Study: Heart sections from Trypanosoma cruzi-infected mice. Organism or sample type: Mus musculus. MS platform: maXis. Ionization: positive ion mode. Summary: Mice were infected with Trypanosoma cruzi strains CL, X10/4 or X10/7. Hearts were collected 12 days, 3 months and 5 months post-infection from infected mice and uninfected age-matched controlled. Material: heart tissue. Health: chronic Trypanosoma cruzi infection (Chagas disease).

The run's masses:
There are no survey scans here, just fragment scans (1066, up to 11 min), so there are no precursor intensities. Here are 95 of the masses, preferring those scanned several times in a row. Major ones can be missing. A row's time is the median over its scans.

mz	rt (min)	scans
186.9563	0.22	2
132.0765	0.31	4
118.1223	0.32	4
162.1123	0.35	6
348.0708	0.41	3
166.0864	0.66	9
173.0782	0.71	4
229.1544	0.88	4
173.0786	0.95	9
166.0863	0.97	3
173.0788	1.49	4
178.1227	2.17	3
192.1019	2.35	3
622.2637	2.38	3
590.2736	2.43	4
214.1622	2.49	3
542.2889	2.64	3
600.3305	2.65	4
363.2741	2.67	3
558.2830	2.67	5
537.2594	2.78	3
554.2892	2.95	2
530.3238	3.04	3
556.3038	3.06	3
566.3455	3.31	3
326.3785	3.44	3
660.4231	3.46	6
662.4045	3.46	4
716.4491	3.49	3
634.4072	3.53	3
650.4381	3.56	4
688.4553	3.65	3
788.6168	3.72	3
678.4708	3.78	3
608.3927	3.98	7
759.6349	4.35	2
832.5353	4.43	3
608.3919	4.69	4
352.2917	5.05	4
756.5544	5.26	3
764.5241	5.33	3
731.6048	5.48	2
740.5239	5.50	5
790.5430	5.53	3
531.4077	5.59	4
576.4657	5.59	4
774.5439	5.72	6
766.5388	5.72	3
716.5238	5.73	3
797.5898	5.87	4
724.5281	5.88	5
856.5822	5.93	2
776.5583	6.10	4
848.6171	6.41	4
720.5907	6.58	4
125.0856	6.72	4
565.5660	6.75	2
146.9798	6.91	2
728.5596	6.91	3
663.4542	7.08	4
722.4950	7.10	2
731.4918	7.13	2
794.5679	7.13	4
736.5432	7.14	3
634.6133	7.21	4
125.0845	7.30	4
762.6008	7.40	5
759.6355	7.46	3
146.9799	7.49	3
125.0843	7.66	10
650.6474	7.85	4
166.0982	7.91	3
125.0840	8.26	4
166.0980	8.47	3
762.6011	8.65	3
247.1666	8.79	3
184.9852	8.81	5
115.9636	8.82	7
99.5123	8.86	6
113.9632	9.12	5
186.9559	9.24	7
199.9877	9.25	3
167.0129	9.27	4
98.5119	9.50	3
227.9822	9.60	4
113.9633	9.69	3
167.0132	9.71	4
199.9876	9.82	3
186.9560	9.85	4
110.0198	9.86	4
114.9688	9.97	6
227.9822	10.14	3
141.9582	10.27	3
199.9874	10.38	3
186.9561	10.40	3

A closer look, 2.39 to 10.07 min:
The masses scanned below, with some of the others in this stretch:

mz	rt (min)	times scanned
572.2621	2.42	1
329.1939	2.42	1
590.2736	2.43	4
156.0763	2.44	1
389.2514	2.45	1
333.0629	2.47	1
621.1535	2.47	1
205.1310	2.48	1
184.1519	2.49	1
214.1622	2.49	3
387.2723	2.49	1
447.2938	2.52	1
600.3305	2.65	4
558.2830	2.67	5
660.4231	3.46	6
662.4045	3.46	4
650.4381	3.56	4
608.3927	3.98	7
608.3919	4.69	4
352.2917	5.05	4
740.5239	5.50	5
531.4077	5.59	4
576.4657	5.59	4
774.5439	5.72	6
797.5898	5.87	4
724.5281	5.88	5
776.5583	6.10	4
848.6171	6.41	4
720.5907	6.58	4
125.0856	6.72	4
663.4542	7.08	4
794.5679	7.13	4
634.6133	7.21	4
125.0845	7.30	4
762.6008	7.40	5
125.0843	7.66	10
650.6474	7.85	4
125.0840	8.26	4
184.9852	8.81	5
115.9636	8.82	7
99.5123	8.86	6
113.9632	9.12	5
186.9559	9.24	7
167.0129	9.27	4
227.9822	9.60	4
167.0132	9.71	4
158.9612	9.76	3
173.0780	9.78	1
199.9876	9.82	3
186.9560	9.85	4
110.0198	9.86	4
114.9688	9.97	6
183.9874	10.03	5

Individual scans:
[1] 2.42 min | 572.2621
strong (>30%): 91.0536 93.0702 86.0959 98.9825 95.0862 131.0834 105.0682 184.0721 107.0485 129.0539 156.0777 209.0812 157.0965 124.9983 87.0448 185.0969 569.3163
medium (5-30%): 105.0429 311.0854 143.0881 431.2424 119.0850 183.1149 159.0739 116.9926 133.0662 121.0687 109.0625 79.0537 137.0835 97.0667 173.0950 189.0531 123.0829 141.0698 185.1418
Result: Losses from the precursor: C2H8NO4P to 431.2424. Fragments with one fitting formula: 141.0698 C11H9+, 119.0850 C9H11+, 95.0862 C7H11+, 93.0702 C7H9+, 91.0536 C7H7+, 87.0448 C4H7O2+, 86.0959 C5H12N+, 79.0537 C6H7+. Often a marker: 91.0536 (benzyl or tropylium); isomers are possible.

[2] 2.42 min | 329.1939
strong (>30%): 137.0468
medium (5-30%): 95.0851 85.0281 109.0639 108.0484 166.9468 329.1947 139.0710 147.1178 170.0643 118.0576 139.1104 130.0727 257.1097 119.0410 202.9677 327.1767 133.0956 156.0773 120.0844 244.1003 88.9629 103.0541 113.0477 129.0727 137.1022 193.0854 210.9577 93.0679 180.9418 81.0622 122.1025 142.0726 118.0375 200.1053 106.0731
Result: Fragments with one fitting formula: 103.0541 C8H7+, 95.0851 C7H11+, 85.0281 C4H5O2+.

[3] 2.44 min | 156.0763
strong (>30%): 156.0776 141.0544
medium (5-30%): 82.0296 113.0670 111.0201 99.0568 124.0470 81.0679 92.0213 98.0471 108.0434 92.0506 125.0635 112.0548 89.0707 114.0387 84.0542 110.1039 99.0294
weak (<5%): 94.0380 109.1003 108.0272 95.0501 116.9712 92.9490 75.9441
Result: The ion is C6H10N3O2+. This scan alone may not settle the call.

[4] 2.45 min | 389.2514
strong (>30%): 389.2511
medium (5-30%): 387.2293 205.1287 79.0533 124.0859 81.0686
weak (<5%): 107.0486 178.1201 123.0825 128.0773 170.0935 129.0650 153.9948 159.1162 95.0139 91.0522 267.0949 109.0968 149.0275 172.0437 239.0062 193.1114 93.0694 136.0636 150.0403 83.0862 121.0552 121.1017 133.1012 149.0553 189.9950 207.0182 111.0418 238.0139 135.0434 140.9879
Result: Fragments with one fitting formula: 159.1162 C12H15+, 133.1012 C10H13+, 129.0650 C5H9N2O2+, 124.0859 C6H10N3+, 121.1017 C9H13+, 93.0694 C7H9+, 83.0862 C6H11+, 79.0533 C6H7+.

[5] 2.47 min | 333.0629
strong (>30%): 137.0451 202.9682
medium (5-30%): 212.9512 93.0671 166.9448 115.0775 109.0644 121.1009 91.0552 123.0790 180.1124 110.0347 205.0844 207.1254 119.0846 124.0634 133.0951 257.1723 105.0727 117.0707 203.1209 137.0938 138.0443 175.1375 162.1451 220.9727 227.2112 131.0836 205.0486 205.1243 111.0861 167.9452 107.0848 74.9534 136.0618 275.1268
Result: Likely Sulfadimethoxine, COc1cc(NS(=O)(=O)c2ccc(N)cc2)nc(OC)n1 (C12H14N4O4S, [M+Na]+). Class: Benzene and substituted derivatives. This ion alone may not settle the call.
Peaks: 107.0848 C8H11+; 109.0644 C7H9O+; 110.0347 C4H4N3O+; 119.0846 C9H11+; 121.1009 C9H13+; 137.0451 C5H5N4O+; 180.1124 C9H14N3O+; 205.0844 C10H11N3O2+•

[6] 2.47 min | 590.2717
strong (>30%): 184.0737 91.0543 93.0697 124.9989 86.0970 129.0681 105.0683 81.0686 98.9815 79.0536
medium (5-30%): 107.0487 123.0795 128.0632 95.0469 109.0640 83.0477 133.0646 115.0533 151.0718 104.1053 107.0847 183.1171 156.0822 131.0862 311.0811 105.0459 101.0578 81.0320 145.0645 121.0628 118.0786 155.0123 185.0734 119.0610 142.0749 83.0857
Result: Fragments with one fitting formula: 131.0862 C10H11+, 115.0533 C9H7+, 107.0847 C8H11+, 93.0697 C7H9+, 91.0543 C7H7+, 86.0970 C5H12N+, 83.0857 C6H11+, 79.0536 C6H7+. Often a marker: 91.0543 (benzyl or tropylium); isomers are possible.

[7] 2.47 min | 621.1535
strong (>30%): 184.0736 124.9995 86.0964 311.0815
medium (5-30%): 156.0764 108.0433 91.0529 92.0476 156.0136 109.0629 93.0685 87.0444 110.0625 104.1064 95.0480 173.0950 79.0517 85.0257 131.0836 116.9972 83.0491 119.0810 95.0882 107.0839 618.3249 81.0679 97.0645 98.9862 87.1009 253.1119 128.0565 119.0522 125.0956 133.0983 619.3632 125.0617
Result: Appears at about the same time as scan 5, and together they fit one molecule, C12H14N4O4S, as [M+Na]+ there and [2M+H]+ here. From this scan alone: Fragments with one fitting formula: 119.0810 C4H11N2O2+, 104.1064 C5H14NO+, 87.0444 C4H7O2+, 86.0964 C5H12N+.

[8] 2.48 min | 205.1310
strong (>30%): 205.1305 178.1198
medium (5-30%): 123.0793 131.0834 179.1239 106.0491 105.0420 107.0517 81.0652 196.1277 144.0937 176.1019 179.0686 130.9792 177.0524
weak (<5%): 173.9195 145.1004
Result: Ion formula probably C10H18N2NaO+. This spectrum alone may not be enough to confirm it.
Peaks: 105.0420 C4H6N2Na+; 123.0793 C8H11O+ (C2H7N2Na lost); 178.1198 C9H17NNaO+ (HCN lost); 205.1305 C10H18N2NaO+ (precursor)

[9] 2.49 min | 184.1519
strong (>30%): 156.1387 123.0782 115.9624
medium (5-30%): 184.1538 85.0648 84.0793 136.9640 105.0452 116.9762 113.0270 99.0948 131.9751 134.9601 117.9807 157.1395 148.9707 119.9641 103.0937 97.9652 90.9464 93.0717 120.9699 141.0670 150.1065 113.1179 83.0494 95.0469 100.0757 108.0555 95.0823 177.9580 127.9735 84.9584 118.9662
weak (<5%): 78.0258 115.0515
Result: Not annotated.

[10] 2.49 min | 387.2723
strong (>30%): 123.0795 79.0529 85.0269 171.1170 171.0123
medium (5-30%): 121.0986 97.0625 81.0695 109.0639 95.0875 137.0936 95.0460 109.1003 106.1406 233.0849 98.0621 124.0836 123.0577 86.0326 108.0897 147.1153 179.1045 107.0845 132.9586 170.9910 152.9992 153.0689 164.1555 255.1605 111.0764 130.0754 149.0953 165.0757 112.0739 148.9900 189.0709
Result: The ion is C20H36N4NaO2+. This scan alone may not settle the call.
Peaks: 79.0529 C6H7+; 81.0695 C6H9+; 95.0460 C4H8NaO+; 97.0625 C4H10NaO+; 107.0845 C8H11+; 109.0639 C7H9O+; 109.1003 C8H13+; 123.0795 C8H11O+; 137.0936 C7H14NaO+; 147.1153 C11H15+; 149.0953 C10H13O+; 153.0689 C12H9+; 165.0757 C7H9N4O+; 171.1170 C13H15+

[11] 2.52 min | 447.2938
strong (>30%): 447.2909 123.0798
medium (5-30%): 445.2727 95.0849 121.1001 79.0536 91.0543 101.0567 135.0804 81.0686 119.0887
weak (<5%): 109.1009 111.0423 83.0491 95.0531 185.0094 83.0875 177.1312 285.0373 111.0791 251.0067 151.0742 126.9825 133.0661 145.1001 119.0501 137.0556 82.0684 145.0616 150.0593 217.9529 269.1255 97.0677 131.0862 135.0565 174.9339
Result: Ranked ion formulas (unconfirmed): C27H43O3S+, score 0.08. Fragments with one fitting formula: 145.1001 C11H13+, 135.0804 C9H11O+, 131.0862 C10H11+, 121.1001 C9H13+, 109.1009 C8H13+, 95.0849 C7H11+, 91.0543 C7H7+, 79.0536 C6H7+. Often a marker: 91.0543 (benzyl or tropylium); isomers are possible.

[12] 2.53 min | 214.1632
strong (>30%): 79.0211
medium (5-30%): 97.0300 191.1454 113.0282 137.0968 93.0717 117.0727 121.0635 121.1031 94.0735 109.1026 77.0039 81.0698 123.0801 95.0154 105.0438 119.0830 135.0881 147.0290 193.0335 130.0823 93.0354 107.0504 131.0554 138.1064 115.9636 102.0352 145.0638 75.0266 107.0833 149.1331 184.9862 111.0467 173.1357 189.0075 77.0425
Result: Fragments with one fitting formula: 81.0698 C6H9+.

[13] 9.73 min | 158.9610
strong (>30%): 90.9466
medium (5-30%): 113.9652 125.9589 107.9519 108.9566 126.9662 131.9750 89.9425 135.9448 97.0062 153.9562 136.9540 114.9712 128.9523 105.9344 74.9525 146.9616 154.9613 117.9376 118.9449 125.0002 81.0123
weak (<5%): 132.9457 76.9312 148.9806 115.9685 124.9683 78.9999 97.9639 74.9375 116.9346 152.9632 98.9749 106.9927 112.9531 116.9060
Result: Reads as inorganic or metal-containing ion.

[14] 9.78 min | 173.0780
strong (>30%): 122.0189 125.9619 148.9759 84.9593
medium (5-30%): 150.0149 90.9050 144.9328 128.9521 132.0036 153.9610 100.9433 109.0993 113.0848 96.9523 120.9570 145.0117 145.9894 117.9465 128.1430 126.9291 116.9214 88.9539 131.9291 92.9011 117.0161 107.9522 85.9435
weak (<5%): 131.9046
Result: Ion formula probably C6H14NaO4+. This spectrum alone may not be enough to confirm it. Some main peaks are unassigned, so the spectrum may be mixed.

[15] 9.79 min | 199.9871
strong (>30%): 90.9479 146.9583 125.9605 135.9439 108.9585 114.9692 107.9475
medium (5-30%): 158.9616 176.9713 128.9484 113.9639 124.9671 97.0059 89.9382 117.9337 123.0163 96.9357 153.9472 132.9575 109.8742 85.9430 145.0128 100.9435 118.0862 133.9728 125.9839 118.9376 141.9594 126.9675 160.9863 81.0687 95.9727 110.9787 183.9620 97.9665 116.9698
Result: Reads as inorganic or metal-containing ion. This scan alone may not settle the call.

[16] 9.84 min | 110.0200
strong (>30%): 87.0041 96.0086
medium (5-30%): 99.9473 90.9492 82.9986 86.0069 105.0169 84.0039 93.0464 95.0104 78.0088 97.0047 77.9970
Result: Reads as inorganic or metal-containing ion. This scan alone may not settle the call.

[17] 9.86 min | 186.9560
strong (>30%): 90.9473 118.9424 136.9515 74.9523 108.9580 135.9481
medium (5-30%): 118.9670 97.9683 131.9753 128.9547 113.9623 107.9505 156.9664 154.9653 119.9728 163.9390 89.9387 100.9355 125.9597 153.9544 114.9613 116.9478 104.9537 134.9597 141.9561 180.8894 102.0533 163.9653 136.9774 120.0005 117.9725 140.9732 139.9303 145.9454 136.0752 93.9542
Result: Reads as inorganic or metal-containing ion.

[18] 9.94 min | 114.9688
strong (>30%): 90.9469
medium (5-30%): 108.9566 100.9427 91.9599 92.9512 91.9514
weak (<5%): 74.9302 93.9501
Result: Reads as inorganic or metal-containing ion.

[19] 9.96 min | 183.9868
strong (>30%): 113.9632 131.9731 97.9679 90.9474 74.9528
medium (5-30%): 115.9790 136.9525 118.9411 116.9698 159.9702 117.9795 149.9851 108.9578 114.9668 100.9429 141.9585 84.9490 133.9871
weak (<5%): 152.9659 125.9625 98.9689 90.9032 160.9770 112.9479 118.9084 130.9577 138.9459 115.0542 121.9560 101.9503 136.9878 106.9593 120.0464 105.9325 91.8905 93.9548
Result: Reads as inorganic or metal-containing ion.

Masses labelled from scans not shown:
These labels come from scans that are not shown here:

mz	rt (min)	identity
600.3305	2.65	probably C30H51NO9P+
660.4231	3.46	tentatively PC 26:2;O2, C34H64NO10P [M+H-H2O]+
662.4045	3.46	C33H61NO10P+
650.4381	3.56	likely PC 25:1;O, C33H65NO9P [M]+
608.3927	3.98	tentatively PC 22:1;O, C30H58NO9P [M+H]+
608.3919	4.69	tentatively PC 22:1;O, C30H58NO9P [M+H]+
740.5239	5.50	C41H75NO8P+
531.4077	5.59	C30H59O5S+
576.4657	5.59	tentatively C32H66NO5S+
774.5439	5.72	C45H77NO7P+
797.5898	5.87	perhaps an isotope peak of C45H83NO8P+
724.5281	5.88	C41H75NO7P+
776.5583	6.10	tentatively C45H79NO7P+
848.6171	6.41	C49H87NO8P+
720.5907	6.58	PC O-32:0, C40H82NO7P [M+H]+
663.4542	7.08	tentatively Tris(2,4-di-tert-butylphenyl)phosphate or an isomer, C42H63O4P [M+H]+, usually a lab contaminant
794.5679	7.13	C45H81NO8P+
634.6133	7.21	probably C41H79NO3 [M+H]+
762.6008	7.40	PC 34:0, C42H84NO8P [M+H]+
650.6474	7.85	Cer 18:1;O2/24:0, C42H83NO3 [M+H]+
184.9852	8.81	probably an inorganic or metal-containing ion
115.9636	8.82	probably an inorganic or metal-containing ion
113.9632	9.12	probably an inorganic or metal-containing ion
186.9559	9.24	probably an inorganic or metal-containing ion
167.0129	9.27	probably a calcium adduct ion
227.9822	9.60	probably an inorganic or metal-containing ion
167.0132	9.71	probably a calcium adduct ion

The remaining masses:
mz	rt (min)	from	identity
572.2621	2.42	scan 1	unlabelled
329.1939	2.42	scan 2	unlabelled
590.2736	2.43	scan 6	unlabelled
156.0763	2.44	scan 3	probably C6H10N3O2+
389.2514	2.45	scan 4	unlabelled
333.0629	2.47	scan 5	likely Sulfadimethoxine, C12H14N4O4S [M+Na]+, often an added standard
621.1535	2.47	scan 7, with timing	probably [2M+H]+ of the molecule that gives 333.0629 (likely Sulfadimethoxine), often an added standard
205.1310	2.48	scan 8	tentatively C10H18N2NaO+
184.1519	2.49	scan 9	unlabelled
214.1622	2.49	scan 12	unlabelled
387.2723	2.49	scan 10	probably C20H36N4NaO2+
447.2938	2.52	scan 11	unlabelled
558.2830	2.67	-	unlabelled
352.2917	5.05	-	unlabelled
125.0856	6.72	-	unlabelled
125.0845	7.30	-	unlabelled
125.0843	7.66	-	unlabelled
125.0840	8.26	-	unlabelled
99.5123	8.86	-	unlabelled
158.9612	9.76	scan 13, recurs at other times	probably an inorganic or metal-containing ion (perhaps background, or a peak's tail)
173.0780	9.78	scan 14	tentatively C6H14NaO4+ (the spectrum may be mixed)
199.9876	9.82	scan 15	probably an inorganic or metal-containing ion
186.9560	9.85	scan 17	probably an inorganic or metal-containing ion
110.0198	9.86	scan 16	probably an inorganic or metal-containing ion
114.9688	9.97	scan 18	probably an inorganic or metal-containing ion
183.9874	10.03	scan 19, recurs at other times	probably an inorganic or metal-containing ion (perhaps background, or a peak's tail)

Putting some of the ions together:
- At 2.47 min, 2 masses probably come from one molecule, likely Sulfadimethoxine (C12H14N4O4S), often an added standard: 333.0629 [M+Na]+ and 621.1535 [2M+H]+.